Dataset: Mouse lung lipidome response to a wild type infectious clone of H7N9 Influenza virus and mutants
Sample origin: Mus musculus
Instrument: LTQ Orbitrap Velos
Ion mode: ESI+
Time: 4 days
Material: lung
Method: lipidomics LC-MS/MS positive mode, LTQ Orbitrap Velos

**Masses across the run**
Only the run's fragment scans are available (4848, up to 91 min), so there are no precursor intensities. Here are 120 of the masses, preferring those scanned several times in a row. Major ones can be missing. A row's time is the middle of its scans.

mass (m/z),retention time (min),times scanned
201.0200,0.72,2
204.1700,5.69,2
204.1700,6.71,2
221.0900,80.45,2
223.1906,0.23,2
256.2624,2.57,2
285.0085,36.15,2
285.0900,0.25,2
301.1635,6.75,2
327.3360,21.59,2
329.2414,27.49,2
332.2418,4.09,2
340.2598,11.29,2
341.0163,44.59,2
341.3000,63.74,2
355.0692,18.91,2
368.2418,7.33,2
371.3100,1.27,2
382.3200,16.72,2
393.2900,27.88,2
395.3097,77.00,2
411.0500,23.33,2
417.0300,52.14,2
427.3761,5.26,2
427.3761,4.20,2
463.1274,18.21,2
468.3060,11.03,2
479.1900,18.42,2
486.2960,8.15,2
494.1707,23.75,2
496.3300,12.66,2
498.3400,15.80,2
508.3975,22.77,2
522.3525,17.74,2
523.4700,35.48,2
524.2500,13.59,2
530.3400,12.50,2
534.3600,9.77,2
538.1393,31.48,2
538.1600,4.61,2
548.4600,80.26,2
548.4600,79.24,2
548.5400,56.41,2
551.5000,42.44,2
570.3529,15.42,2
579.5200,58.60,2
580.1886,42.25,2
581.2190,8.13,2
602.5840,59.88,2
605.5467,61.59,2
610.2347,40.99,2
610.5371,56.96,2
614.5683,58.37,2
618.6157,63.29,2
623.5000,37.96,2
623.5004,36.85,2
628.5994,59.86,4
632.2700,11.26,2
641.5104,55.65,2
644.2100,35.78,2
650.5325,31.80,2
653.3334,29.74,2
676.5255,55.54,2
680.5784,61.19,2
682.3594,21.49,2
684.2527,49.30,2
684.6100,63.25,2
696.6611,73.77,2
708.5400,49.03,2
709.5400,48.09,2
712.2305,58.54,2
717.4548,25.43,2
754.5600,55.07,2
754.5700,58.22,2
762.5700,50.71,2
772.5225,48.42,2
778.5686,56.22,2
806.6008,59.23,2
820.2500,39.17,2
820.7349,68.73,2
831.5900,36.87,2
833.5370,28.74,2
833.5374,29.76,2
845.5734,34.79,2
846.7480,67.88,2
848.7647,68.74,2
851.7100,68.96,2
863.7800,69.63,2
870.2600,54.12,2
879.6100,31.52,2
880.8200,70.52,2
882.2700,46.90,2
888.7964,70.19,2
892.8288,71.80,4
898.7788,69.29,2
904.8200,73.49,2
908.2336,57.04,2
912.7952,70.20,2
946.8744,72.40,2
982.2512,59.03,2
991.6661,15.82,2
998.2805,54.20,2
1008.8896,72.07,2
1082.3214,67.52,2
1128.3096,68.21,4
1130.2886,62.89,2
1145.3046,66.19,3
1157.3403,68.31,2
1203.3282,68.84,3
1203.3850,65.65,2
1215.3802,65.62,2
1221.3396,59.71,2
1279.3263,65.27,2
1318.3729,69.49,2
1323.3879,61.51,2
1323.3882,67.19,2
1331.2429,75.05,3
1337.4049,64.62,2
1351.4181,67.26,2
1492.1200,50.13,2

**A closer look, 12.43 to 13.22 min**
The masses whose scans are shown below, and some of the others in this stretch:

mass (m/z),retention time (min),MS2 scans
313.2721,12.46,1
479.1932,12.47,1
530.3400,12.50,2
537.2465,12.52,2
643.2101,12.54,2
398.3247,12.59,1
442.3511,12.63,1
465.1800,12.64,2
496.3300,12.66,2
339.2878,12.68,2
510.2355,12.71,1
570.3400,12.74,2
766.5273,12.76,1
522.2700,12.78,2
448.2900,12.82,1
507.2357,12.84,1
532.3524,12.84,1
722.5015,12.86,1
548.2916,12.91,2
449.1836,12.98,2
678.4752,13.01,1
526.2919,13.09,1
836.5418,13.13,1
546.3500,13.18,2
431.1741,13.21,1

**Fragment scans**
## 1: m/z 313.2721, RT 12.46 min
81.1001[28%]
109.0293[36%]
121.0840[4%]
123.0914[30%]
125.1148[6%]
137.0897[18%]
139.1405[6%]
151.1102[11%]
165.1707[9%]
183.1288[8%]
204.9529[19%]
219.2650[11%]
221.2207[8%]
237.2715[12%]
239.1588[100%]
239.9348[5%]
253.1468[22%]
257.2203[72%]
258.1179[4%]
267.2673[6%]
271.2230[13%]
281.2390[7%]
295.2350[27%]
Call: Tentative composition C19H37O3+. A better scan would help confirm this. Some main peaks are unassigned, so the spectrum may be mixed.

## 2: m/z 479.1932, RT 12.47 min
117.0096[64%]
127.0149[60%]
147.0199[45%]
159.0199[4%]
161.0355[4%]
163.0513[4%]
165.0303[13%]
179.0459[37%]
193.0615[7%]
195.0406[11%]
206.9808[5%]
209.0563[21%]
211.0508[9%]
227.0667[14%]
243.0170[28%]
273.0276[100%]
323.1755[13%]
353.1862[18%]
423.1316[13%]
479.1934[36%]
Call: Likely formula C21H36O8P2 ([M+H]+, ion C21H37O8P2+). Estimated probability 0.81.
Annotated peaks: 127.0149 = C2H8O4P+; 147.0199 = C5H8O3P+; 159.0199 = C6H8O3P+; 161.0355 = C6H10O3P+; 163.0513 = C6H12O3P+; 165.0303 = C5H10O4P+; 179.0459 = C6H12O4P+; 193.0615 = C7H14O4P+; 195.0406 = C6H12O5P+; 206.9808 = C2H9O7P2+; 209.0563 = C7H14O5P+; 211.0508 = C10H12O3P+; 243.0170 = C6H13O6P2+; 273.0276 = C7H15O7P2+; 323.1755 = C18H28O3P+; 353.1862 = C19H30O4P+; 423.1316 = C17H29O8P2+ (loss of C4H8); 479.1934 = C21H37O8P2+ (precursor)
Chance of each structure for C21H36O8P2 [M+H]+: COP(=O)(OC)OCC1(CO)COP(Oc2ccc(C(C)(C)C)cc2C(C)(C)C)OC1 (in silico), p=0.13; not listed, p=0.87

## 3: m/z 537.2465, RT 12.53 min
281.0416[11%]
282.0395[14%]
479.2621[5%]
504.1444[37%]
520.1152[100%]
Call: Likely siloxane background ion. A better scan would help confirm this. Estimated probability 0.93.

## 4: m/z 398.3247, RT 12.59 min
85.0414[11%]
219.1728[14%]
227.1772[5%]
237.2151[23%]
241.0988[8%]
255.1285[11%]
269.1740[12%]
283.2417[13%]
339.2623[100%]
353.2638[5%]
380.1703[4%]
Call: The ion is C23H44NO4+. A better scan would help confirm this. Some main peaks are unassigned, so the spectrum may be mixed.

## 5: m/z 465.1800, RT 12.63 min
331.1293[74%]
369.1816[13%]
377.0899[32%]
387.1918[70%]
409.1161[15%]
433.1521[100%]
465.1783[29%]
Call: Formula candidates: C24H30N2NaO4S+, score 0.19. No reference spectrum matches.

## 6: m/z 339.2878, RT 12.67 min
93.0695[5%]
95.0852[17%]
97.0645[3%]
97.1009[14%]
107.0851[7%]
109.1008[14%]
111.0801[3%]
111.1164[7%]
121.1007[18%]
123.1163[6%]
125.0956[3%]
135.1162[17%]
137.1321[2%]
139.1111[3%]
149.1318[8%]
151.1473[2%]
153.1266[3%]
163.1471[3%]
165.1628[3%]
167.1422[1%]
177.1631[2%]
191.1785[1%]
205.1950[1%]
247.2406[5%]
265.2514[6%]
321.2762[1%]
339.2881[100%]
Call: Likely formula C21H40O4 ([M+H-H2O]+, ion C21H39O3+). Estimated probability 0.84.
Annotated peaks: 93.0695 = C7H9+; 95.0852 = C7H11+; 97.0645 = C6H9O+; 97.1009 = C7H13+; 107.0851 = C8H11+; 109.1008 = C8H13+; 111.0801 = C7H11O+; 111.1164 = C8H15+; 121.1007 = C9H13+; 123.1163 = C9H15+; 125.0956 = C8H13O+; 135.1162 = C10H15+; 137.1321 = C10H17+; 139.1111 = C9H15O+; 149.1318 = C11H17+; 151.1473 = C11H19+; 153.1266 = C10H17O+; 163.1471 = C12H19+; 165.1628 = C12H21+; 167.1422 = C11H19O+; 177.1631 = C13H21+; 191.1785 = C14H23+; 205.1950 = C15H25+; 247.2406 = C18H31+ (loss of C3H8O3); 265.2514 = C18H33O+ (loss of C3H6O2); 321.2762 = C21H37O2+ (loss of H2O); 339.2881 = C21H39O3+ (precursor)

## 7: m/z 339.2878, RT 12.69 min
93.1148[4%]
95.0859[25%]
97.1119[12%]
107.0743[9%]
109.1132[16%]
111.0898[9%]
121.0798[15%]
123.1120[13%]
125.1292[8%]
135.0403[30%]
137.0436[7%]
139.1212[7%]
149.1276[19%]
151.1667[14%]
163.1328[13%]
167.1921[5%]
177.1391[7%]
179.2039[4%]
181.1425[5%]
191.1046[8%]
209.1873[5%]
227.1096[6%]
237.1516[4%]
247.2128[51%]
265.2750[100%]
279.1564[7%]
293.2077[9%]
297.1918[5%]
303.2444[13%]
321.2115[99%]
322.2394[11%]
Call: The ion is C21H39O3+. A better scan would help confirm this. Some main peaks are unassigned, so the spectrum may be mixed.

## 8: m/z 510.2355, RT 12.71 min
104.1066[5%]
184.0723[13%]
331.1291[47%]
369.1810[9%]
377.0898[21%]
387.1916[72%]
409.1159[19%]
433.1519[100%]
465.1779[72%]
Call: Neutral losses: C2H7N to 465.1779. By mass alone: 104.1066 C5H14NO+. Formula candidates: C31H32N3O4+, score 0.34. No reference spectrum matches.

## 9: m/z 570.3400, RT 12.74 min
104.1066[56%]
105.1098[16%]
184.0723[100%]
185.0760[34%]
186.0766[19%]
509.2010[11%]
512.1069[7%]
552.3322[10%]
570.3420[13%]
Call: Neutral losses: H2O to 552.3322. By mass alone: 104.1066 C5H14NO+. Possible markers: 104.1066 (choline). No formula scored well. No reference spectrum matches.

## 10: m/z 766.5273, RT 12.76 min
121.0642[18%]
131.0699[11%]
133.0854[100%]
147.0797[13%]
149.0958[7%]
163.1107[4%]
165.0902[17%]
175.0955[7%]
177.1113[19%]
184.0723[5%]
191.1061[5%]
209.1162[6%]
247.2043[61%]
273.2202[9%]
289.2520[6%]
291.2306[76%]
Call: Tentatively CCCCCCCCCc1ccc(OCCOCCOCCOCCOCCOCCOCCOCCOCCOCCOCCOCCO)cc1 or a related isomer (C39H72O13, [M+NH4]+). Estimated probability 0.53. Class: Phenol ethers.
Annotated peaks: 121.0642 = C8H9O+; 131.0699 = C6H11O3+; 133.0854 = C6H13O3+; 147.0797 = C10H11O+; 149.0958 = C10H13O+; 163.1107 = C11H15O+; 165.0902 = C10H13O2+; 175.0955 = C8H15O4+; 177.1113 = C8H17O4+; 191.1061 = C12H15O2+; 209.1162 = C12H17O3+; 247.2043 = C17H27O+; 273.2202 = C19H29O+; 289.2520 = C20H33O+; 291.2306 = C19H31O2+
Chance of each structure for C39H72O13 [M+NH4]+: CCCCCCCCCc1ccc(OCCOCCOCCOCCOCCOCCOCCOCCOCCOCCOCCOCCO)cc1, p=0.29; CCC(C)CCC(CC)c1ccc(OCCOCCOCCOCCOCCOCCOCCOCCOCCOCCOCCOCCO)cc1, p=0.04; CCCCCCC(C)(C)c1ccc(OCCOCCOCCOCCOCCOCCOCCOCCOCCOCCOCCOCCO)cc1, p=0.03; not listed, p=0.64

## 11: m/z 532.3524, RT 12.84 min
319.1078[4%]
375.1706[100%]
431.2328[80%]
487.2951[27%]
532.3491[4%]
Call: Neutral losses: C2H7N to 487.2951. Formula candidates: C31H51NO4P+, score 0.39. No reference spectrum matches.

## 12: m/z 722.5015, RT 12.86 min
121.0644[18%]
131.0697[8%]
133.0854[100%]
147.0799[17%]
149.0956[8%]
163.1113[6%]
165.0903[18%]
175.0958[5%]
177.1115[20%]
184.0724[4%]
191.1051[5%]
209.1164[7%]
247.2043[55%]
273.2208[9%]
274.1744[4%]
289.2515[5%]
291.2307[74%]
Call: Tentatively CCCCCCCCCc1ccc(OCCOCCOCCOCCOCCOCCOCCOCCOCCOCCOCCO)cc1 or a related isomer (C37H68O12, [M+NH4]+). Estimated probability 0.53. Class: Phenol ethers.
Annotated peaks: 121.0644 = C8H9O+; 131.0697 = C6H11O3+; 133.0854 = C6H13O3+; 147.0799 = C10H11O+; 149.0956 = C10H13O+; 163.1113 = C11H15O+; 165.0903 = C10H13O2+; 175.0958 = C8H15O4+; 177.1115 = C8H17O4+; 191.1051 = C12H15O2+; 209.1164 = C12H17O3+; 247.2043 = C17H27O+; 273.2208 = C19H29O+; 289.2515 = C20H33O+; 291.2307 = C19H31O2+
Chance of each structure for C37H68O12 [M+NH4]+: CCCCCCCCCc1ccc(OCCOCCOCCOCCOCCOCCOCCOCCOCCOCCOCCO)cc1, p=0.28; CCCCCCC(C)(C)c1ccc(OCCOCCOCCOCCOCCOCCOCCOCCOCCOCCOCCO)cc1, p=0.05; CCC(C)CCC(CC)c1ccc(OCCOCCOCCOCCOCCOCCOCCOCCOCCOCCOCCO)cc1, p=0.05; CCCCCC(C)(CC)c1ccc(OCCOCCOCCOCCOCCOCCOCCOCCOCCOCCOCCO)cc1, p=0.04; not listed, p=0.58

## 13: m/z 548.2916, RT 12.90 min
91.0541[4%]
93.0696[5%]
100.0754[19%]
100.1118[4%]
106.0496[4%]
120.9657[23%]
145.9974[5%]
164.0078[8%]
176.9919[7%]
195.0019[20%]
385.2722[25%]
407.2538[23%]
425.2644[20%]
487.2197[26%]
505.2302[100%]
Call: By mass alone: 100.0754 C5H10NO+, 93.0696 C7H9+. No formula scored well. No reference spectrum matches.

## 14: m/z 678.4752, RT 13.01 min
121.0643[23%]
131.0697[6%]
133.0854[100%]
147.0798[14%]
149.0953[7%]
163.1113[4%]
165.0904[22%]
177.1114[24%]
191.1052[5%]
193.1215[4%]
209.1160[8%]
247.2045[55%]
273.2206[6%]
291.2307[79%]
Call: Tentatively CCCCCCCCCc1ccc(OCCOCCOCCOCCOCCOCCOCCOCCOCCOCCO)cc1 or a related isomer (C35H64O11, [M+NH4]+). Estimated probability 0.53. Class: Phenol ethers.
Annotated peaks: 121.0643 = C8H9O+; 131.0697 = C6H11O3+; 133.0854 = C6H13O3+; 147.0798 = C10H11O+; 149.0953 = C10H13O+; 163.1113 = C11H15O+; 165.0904 = C10H13O2+; 177.1114 = C8H17O4+; 191.1052 = C12H15O2+; 193.1215 = C12H17O2+; 209.1160 = C12H17O3+; 247.2045 = C17H27O+; 273.2206 = C19H29O+; 291.2307 = C19H31O2+
Chance of each structure for C35H64O11 [M+NH4]+: CCCCCCCCCc1ccc(OCCOCCOCCOCCOCCOCCOCCOCCOCCOCCO)cc1, p=0.19; CC(C)CC(C)CC(C)c1ccc(OCCOCCOCCOCCOCCOCCOCCOCCOCCOCCO)cc1, p=0.06; CCC(C)CCC(CC)c1ccc(OCCOCCOCCOCCOCCOCCOCCOCCOCCOCCO)cc1, p=0.06; CCCCCCC(C)(C)c1ccc(OCCOCCOCCOCCOCCOCCOCCOCCOCCOCCO)cc1, p=0.04; CC(C)CCCCCCc1ccc(OCCOCCOCCOCCOCCOCCOCCOCCOCCOCCO)cc1, p=0.03; not listed, p=0.62

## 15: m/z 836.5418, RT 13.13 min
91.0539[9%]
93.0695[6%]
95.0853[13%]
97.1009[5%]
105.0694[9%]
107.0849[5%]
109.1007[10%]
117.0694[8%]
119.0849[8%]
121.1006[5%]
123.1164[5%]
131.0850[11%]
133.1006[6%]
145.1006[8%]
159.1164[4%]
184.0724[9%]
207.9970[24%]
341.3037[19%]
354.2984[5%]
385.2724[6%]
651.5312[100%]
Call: Lipid: PS 40:6 (C46H78NO10P, [M+H]+).
Annotated peaks: 91.0539 = C7H7+; 93.0695 = C7H9+; 95.0853 = C7H11+; 97.1009 = C7H13+; 105.0694 = C8H9+; 107.0849 = C8H11+; 109.1007 = C8H13+; 117.0694 = C9H9+; 119.0849 = C9H11+; 121.1006 = C9H13+; 123.1164 = C9H15+; 131.0850 = C10H11+; 133.1006 = C10H13+; 145.1006 = C11H13+; 159.1164 = C12H15+; 341.3037 = C21H41O3+; 354.2984 = C21H40NO3+; 385.2724 = C25H37O3+

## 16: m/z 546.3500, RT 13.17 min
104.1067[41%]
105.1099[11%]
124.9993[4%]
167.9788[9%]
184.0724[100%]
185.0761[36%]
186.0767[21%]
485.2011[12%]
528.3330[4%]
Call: Lipid: LPC 20:3 (C28H52NO7P, [M+H]+).
Annotated peaks: 104.1067 = C5H14NO+; 124.9993 = C2H6O4P+; 184.0724 = C5H15NO4P+

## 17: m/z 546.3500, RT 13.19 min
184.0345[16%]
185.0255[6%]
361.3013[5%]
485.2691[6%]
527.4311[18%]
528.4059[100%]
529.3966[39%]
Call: Tentative composition C26H54NNaO7P+. Some main peaks are unassigned, so the spectrum may be mixed.

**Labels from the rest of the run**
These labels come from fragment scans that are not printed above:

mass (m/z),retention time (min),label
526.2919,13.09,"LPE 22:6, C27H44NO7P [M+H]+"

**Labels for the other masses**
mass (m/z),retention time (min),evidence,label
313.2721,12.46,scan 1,tentatively C19H37O3+ (the spectrum may be mixed)
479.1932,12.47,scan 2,probably C21H36O8P2 [M+H]+
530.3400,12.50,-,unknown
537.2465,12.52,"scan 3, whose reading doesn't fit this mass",unknown
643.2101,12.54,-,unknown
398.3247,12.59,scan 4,probably C23H44NO4+ (the spectrum may be mixed)
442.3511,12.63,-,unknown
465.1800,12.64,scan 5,unknown
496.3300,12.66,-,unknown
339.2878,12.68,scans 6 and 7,probably C21H40O4 [M+H-H2O]+
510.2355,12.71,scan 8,unknown
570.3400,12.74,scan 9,unknown
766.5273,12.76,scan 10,"tentatively CCCCCCCCCc1ccc(OCCOCCOCCOCCOCCOCCOCCOCCOCCOCCOCCOCCO)cc1 or an isomer, C39H72O13 [M+NH4]+, usually a lab contaminant"
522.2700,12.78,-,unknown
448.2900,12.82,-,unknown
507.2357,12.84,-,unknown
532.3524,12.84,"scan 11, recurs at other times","unknown (perhaps background, or a peak's tail)"
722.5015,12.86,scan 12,"tentatively CCCCCCCCCc1ccc(OCCOCCOCCOCCOCCOCCOCCOCCOCCOCCOCCO)cc1 or an isomer, C37H68O12 [M+NH4]+, usually a lab contaminant"
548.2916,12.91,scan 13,unknown
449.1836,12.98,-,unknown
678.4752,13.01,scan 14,"tentatively CCCCCCCCCc1ccc(OCCOCCOCCOCCOCCOCCOCCOCCOCCOCCO)cc1 or an isomer, C35H64O11 [M+NH4]+, usually a lab contaminant"
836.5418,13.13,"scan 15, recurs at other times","PS 40:6, C46H78NO10P [M+H]+ (perhaps background, or a peak's tail)"
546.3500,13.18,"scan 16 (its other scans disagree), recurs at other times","LPC 20:3, C28H52NO7P [M+H]+ (perhaps background, or a peak's tail)"
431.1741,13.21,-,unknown